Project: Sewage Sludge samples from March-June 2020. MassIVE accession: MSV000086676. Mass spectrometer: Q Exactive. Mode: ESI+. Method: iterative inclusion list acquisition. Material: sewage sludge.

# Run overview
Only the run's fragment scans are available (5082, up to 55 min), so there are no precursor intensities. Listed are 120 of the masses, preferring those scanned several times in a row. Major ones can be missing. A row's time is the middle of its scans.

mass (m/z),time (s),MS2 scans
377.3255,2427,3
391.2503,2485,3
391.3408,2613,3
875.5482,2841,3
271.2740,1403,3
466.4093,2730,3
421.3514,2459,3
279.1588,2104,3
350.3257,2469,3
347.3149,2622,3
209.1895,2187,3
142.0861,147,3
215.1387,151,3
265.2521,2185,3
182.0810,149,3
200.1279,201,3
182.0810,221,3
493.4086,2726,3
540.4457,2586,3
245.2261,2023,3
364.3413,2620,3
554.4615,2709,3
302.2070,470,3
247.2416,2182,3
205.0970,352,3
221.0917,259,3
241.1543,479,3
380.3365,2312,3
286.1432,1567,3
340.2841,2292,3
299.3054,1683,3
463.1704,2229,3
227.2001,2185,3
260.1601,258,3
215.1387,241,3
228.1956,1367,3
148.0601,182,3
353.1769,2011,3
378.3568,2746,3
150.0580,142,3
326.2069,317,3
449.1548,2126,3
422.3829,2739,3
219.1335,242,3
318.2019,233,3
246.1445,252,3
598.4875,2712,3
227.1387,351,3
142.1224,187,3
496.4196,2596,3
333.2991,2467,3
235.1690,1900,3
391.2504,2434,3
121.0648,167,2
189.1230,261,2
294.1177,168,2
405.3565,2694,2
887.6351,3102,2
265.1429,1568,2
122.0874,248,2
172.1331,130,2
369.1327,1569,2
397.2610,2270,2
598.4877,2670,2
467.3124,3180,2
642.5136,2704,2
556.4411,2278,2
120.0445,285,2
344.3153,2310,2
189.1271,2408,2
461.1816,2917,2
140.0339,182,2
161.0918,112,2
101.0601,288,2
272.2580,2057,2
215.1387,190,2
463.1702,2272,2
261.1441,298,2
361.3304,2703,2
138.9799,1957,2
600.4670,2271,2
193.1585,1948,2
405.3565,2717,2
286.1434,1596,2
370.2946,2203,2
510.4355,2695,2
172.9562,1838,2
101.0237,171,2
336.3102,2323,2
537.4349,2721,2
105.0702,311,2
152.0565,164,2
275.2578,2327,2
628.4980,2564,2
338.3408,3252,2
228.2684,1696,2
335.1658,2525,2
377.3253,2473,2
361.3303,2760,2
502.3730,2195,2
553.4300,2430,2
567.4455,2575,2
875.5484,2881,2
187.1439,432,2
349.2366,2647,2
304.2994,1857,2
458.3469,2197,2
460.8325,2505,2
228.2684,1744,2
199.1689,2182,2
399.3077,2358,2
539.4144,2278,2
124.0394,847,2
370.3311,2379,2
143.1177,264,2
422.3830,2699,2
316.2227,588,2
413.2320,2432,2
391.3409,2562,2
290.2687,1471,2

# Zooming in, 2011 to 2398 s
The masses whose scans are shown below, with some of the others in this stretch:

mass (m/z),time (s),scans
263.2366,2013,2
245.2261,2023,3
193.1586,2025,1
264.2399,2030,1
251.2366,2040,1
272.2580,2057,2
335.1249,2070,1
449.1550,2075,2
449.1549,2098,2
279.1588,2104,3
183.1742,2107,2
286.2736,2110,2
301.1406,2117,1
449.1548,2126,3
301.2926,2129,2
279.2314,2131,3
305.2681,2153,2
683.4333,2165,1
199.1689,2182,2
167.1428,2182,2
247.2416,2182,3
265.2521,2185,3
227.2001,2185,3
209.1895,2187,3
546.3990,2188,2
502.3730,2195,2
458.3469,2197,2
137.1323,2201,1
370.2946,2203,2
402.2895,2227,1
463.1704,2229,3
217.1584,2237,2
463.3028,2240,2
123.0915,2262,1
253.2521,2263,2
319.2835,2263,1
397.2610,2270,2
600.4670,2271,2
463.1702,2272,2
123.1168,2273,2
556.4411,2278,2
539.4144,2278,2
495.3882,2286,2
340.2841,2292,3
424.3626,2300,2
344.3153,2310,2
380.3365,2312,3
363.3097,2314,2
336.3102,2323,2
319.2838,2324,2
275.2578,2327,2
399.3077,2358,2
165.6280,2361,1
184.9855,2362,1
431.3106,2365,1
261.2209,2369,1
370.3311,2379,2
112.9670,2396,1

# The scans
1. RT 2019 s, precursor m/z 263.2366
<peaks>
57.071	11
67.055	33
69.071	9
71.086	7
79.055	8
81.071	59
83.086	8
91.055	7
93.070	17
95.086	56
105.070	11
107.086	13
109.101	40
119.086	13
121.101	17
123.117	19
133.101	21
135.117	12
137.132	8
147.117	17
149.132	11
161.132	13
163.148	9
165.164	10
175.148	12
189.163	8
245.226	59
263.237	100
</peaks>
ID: The ion is C18H31O+. Likely class: Fatty Acyls.
Fragment ions: 263.237 C18H31O+ (precursor) | 175.148 C13H19+ (loss of C5H12O) | 165.164 C12H21+ (loss of C6H10O) | 163.148 C12H19+ | 161.132 C12H17+ | 149.132 C11H17+ | 147.117 C11H15+ | 137.132 C10H17+ | 135.117 C10H15+ | 133.101 C10H13+ | 123.117 C9H15+ | 121.101 C9H13+ | 119.086 C9H11+ | 109.101 C8H13+ | 107.086 C8H11+ | 105.070 C8H9+ | 95.086 C7H11+ | 93.070 C7H9+ | 91.055 C7H7+ | 83.086 C6H11+ | 81.071 C6H9+ | 79.055 C6H7+ | 71.086 C5H11+ | 69.071 C5H9+ | 67.055 C5H7+ | 57.071 C4H9+

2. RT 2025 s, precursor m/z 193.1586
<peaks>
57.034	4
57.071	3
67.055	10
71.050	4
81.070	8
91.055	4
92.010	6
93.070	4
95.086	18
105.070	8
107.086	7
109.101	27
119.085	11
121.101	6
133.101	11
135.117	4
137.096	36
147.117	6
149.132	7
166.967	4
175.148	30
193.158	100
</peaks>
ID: Likely formula C13H20O ([M+H]+, ion C13H21O+).
Fragment ions: 193.158 C13H21O+ (precursor) | 175.148 C13H19+ (loss of H2O) | 149.132 C11H17+ (loss of C2H4O) | 147.117 C11H15+ (loss of C2H6O) | 137.096 C9H13O+ (loss of C4H8) | 135.117 C10H15+ (loss of C3H6O) | 133.101 C10H13+ (loss of C3H8O) | 121.101 C9H13+ (loss of C4H8O) | 119.085 C9H11+ (loss of C4H10O) | 109.101 C8H13+ (loss of C5H8O) | 107.086 C8H11+ (loss of C5H10O) | 105.070 C8H9+ (loss of C5H12O) | 95.086 C7H11+ (loss of C6H10O) | 93.070 C7H9+ | 91.055 C7H7+ | 81.070 C6H9+ | 71.050 C4H7O+ | 67.055 C5H7+ | 57.071 C4H9+ | 57.034 C3H5O+
Candidates for C13H20O [M+H]+, with the chance of each: beta-ionone, CC(=O)C=CC1=C(C)CCCC1(C)C: 0.29 | 2-methyl-3-(2,6,6-trimethylcyclohex-2-en-1-yl)prop-2-enal, CC(C=O)=CC1C(C)=CCCC1(C)C: 0.04 | 3a,6-dimethyl-6a-propan-2-yl-3,4-dihydro-1H-pentalen-2-one, CC1=CCC2(C)CC(=O)CC12C(C)C: 0.04 | CC(C)=C1CCC2(C)CC(=O)CC12C: 0.03 | something else: 0.60

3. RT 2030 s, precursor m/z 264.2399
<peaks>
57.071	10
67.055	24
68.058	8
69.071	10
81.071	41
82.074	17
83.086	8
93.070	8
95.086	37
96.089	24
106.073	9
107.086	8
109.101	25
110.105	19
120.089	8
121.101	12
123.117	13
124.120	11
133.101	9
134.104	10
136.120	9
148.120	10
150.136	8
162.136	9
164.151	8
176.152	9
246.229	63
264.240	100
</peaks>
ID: The ion is C18H31O+. The selected precursor is its M+1 isotope peak.

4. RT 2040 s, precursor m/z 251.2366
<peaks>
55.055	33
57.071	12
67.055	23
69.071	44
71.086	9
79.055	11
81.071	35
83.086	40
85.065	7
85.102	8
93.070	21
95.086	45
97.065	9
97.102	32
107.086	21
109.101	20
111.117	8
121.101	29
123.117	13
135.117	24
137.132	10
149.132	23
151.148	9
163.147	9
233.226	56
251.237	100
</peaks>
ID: The ion is C17H31O+.
Fragment ions: 251.237 C17H31O+ (precursor) | 151.148 C11H19+ | 149.132 C11H17+ | 137.132 C10H17+ | 135.117 C10H15+ | 123.117 C9H15+ | 121.101 C9H13+ | 111.117 C8H15+ | 109.101 C8H13+ | 107.086 C8H11+ | 97.102 C7H13+ | 97.065 C6H9O+ | 95.086 C7H11+ | 93.070 C7H9+ | 85.102 C6H13+ | 85.065 C5H9O+ | 83.086 C6H11+ | 81.071 C6H9+ | 79.055 C6H7+ | 71.086 C5H11+ | 69.071 C5H9+ | 67.055 C5H7+ | 57.071 C4H9+ | 55.055 C4H7+

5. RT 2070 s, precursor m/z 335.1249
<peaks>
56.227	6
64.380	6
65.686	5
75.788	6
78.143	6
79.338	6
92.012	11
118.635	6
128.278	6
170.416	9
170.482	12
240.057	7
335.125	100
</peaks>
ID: Tentative composition C19H20NaO4+. A better scan would help confirm this.

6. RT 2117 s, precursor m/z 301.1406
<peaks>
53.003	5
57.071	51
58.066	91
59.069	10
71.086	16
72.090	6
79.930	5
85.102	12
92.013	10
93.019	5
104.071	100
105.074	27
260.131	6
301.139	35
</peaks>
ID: The ion is C16H22NaO4+. Another ion of the same compound would help confirm this.

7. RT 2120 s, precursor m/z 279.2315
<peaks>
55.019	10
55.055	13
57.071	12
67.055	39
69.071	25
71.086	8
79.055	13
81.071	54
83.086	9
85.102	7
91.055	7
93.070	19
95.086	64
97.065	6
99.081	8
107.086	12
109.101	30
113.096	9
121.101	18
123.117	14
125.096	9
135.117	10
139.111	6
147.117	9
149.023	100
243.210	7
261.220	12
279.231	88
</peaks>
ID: The ion is C18H31O2+. Likely class: Fatty Acyls.
Fragment ions: 279.231 C18H31O2+ (precursor) | 147.117 C11H15+ | 139.111 C9H15O+ | 135.117 C10H15+ | 125.096 C8H13O+ | 123.117 C9H15+ | 121.101 C9H13+ | 113.096 C7H13O+ | 109.101 C8H13+ | 107.086 C8H11+ | 99.081 C6H11O+ | 97.065 C6H9O+ | 95.086 C7H11+ | 93.070 C7H9+ | 91.055 C7H7+ | 85.102 C6H13+ | 83.086 C6H11+ | 81.071 C6H9+ | 79.055 C6H7+ | 71.086 C5H11+ | 69.071 C5H9+ | 67.055 C5H7+ | 57.071 C4H9+ | 55.055 C4H7+ | 55.019 C3H3O+

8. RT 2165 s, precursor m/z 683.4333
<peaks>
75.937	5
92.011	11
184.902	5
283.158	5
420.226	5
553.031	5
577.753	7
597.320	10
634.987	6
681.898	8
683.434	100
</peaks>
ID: The ion is C35H64NaO11+. Another ion of the same compound would help confirm this.

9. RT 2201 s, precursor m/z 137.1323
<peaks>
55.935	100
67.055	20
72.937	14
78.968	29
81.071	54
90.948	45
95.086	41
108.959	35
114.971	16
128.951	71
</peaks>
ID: Tentative composition C10H17+.

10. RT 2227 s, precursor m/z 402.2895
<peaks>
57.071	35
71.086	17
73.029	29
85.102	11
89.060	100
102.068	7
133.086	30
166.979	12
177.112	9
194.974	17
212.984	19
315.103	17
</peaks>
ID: Low-mass fragments fit 89.060 C4H9O2+, 85.102 C6H13+. Commonly read as 89.060 (polyethylene glycol unit), though other structures fit.

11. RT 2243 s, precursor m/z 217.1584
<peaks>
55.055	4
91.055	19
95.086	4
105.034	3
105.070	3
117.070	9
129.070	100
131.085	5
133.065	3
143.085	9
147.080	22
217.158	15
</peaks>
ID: Tentatively alpha-hexylcinnamaldehyde, CCCCCCC(C=O)=Cc1ccccc1 or a related isomer (C15H20O, [M+H]+). Likely class: Cinnamaldehydes.
Fragment ions: 217.158 C15H21O+ (precursor) | 147.080 C10H11O+ (loss of C5H10) | 143.085 C11H11+ (loss of C4H10O) | 131.085 C10H11+ (loss of C5H10O) | 129.070 C10H9+ (loss of C5H12O) | 117.070 C9H9+ | 91.055 C7H7+ | 55.055 C4H7+
Candidates for C15H20O [M+H]+, with the chance of each: alpha-hexylcinnamaldehyde, CCCCCCC(C=O)=Cc1ccccc1: 0.46 | something else: 0.54

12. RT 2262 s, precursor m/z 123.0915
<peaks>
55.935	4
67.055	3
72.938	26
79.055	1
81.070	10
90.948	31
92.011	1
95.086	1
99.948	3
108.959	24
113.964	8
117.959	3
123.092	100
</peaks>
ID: Likely inorganic or metal-containing ion. A better scan would help confirm this.

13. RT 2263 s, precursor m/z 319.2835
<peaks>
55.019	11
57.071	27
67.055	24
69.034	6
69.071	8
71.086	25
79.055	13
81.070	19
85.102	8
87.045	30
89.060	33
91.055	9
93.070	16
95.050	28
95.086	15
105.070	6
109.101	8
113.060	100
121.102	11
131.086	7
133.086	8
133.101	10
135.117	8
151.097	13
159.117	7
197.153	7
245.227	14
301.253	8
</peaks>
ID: [M+H]+ of C18H38O4; probably Triethylene Glycol Monododecyl Ether, CCCCCCCCCCCCOCCOCCOCCO or a near isomer.
Fragment ions: 151.097 C6H15O4+ | 135.117 C10H15+ | 133.101 C10H13+ | 121.102 C9H13+ | 113.060 C6H9O2+ | 109.101 C8H13+ | 105.070 C8H9+ | 95.086 C7H11+ | 95.050 C6H7O+ | 93.070 C7H9+ | 91.055 C7H7+ | 87.045 C4H7O2+ | 85.102 C6H13+ | 81.070 C6H9+ | 79.055 C6H7+ | 71.086 C5H11+ | 69.071 C5H9+ | 69.034 C4H5O+ | 67.055 C5H7+ | 57.071 C4H9+ | 55.019 C3H3O+

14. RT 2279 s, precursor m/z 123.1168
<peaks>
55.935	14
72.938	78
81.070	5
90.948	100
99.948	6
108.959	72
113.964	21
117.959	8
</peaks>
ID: Tentative composition C9H15+. May be an in-source fragment. Much of the strong signal is not assigned to this ion.

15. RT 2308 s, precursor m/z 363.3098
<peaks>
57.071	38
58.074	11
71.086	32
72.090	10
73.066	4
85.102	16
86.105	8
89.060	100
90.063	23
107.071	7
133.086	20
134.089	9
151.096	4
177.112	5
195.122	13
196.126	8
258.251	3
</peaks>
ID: [M+H]+ of C20H42O5; probably 3,6,9,12-Tetraoxatetracosan-1-ol, CCCCCCCCCCCCOCCOCCOCCOCCO or a near isomer. Likely class: Organooxygen compounds.
Fragment ions: 195.122 C8H19O5+ | 107.071 C4H11O3+ | 85.102 C6H13+ | 71.086 C5H11+ | 57.071 C4H9+

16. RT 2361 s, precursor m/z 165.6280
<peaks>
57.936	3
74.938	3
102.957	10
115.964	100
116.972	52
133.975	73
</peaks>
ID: Likely inorganic or metal-containing ion.

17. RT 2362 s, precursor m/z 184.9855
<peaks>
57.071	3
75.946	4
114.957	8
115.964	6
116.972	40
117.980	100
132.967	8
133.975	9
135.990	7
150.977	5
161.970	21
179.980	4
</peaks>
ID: Likely inorganic or metal-containing ion.

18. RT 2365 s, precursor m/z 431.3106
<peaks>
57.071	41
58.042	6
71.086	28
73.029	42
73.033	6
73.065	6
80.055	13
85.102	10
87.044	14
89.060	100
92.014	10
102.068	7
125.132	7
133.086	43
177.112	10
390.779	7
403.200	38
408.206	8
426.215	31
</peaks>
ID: Low-mass fragments fit 89.060 C4H9O2+, 87.044 C4H7O2+, 85.102 C6H13+, 73.065 C4H9O+. Commonly read as 89.060 (polyethylene glycol unit), though other structures fit.

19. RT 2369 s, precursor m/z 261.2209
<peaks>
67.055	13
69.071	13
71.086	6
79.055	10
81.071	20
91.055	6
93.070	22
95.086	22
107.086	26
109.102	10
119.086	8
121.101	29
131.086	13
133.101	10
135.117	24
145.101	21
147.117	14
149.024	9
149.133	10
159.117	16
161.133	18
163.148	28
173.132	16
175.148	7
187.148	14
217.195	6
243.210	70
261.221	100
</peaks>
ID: The ion is C18H29O+.
Fragment ions: 261.221 C18H29O+ (precursor) | 217.195 C16H25+ (loss of C2H4O) | 187.148 C14H19+ (loss of C4H10O) | 175.148 C13H19+ (loss of C5H10O) | 173.132 C13H17+ (loss of C5H12O) | 161.133 C12H17+ | 159.117 C12H15+ | 149.133 C11H17+ | 147.117 C11H15+ | 145.101 C11H13+ | 135.117 C10H15+ | 133.101 C10H13+ | 131.086 C10H11+ | 121.101 C9H13+ | 119.086 C9H11+ | 109.102 C8H13+ | 107.086 C8H11+ | 95.086 C7H11+ | 93.070 C7H9+ | 91.055 C7H7+ | 81.071 C6H9+ | 79.055 C6H7+ | 71.086 C5H11+ | 69.071 C5H9+ | 67.055 C5H7+

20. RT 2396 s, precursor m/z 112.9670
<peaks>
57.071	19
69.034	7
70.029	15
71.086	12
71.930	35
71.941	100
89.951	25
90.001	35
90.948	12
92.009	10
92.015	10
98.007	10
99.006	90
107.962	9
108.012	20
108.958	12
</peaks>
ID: Likely inorganic or metal-containing ion. A better scan would help confirm this.

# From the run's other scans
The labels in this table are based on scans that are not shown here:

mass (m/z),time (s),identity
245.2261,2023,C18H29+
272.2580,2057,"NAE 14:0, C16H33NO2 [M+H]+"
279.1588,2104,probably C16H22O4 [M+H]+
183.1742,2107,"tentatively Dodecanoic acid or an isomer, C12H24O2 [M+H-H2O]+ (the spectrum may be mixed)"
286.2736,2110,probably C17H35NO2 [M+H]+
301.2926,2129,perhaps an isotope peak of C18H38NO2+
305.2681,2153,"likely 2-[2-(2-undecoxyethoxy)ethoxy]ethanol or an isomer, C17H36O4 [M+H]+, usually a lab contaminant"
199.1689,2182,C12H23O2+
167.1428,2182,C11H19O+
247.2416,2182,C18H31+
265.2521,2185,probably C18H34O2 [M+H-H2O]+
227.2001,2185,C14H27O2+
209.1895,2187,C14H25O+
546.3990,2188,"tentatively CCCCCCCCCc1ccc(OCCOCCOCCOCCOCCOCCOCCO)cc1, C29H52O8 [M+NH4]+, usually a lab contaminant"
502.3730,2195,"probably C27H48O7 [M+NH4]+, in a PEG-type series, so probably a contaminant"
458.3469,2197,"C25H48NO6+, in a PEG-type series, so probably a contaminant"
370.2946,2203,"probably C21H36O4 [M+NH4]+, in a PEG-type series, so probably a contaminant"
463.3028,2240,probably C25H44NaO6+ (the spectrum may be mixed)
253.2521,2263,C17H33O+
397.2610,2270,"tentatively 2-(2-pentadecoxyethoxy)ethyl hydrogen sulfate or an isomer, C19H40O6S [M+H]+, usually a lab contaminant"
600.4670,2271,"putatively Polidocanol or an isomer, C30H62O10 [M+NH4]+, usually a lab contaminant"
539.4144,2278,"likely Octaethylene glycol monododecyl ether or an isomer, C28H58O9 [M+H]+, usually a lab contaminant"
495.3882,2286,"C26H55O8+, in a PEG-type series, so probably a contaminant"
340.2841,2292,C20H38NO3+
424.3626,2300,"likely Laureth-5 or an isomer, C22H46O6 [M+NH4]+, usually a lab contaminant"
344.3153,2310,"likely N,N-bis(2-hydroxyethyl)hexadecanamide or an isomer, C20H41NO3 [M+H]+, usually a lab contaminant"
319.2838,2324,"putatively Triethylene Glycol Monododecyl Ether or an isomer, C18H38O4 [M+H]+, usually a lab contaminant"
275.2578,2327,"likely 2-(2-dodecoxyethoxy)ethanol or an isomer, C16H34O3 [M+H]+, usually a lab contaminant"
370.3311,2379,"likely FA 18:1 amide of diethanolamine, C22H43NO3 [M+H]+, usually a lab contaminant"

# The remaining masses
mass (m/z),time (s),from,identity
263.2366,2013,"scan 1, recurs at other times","C18H31O+ (perhaps background, or a peak's tail)"
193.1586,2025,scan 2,probably C13H20O [M+H]+
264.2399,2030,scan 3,perhaps an isotope peak of C18H31O+
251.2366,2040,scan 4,C17H31O+
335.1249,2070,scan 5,tentatively C19H20NaO4+
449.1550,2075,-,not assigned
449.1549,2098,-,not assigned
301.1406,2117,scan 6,probably C16H22NaO4+
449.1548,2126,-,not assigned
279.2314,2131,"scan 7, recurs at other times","C18H31O2+ (perhaps background, or a peak's tail)"
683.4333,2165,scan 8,probably C35H64NaO11+
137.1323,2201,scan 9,tentatively C10H17+
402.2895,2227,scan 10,not assigned
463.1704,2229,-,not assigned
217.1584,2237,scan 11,"tentatively alpha-hexylcinnamaldehyde or an isomer, C15H20O [M+H]+"
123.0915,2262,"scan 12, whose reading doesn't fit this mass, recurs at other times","not assigned (perhaps background, or a peak's tail)"
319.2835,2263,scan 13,"likely Triethylene Glycol Monododecyl Ether or an isomer, C18H38O4 [M+H]+, usually a lab contaminant"
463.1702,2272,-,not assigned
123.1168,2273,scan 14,tentatively C9H15+ (the spectrum may be mixed)
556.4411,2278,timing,"probably [M+NH4]+ of the molecule that gives 539.4144 (likely Octaethylene glycol monododecyl ether or an isomer), usually a lab contaminant"
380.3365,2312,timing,"probably [M+NH4]+ of the molecule that gives 363.3097 (likely 3,6,9,12-Tetraoxatetracosan-1-ol or an isomer), usually a lab contaminant"
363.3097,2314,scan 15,"likely 3,6,9,12-Tetraoxatetracosan-1-ol or an isomer, C20H42O5 [M+H]+, usually a lab contaminant"
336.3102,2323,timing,"probably [M+NH4]+ of the molecule that gives 319.2838 (putatively Triethylene Glycol Monododecyl Ether or an isomer), usually a lab contaminant"
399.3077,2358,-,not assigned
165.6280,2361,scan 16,probably an inorganic or metal-containing ion
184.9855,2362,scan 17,probably an inorganic or metal-containing ion
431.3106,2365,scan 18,not assigned
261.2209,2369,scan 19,C18H29O+
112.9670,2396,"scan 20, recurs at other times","probably an inorganic or metal-containing ion (perhaps background, or a peak's tail)"

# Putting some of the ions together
- At 2278 s, 2 masses probably come from one molecule, likely Octaethylene glycol monododecyl ether or an isomer (C28H58O9), usually a lab contaminant: 539.4144 [M+H]+ and 556.4411 [M+NH4]+.
- At 2314 s, 2 masses probably come from one molecule, likely 3,6,9,12-Tetraoxatetracosan-1-ol or an isomer (C20H42O5), usually a lab contaminant: 363.3097 [M+H]+ and 380.3365 [M+NH4]+.
- At 2324 s, 2 masses probably come from one molecule, putatively Triethylene Glycol Monododecyl Ether or an isomer (C18H38O4), usually a lab contaminant: 319.2838 [M+H]+ and 336.3102 [M+NH4]+.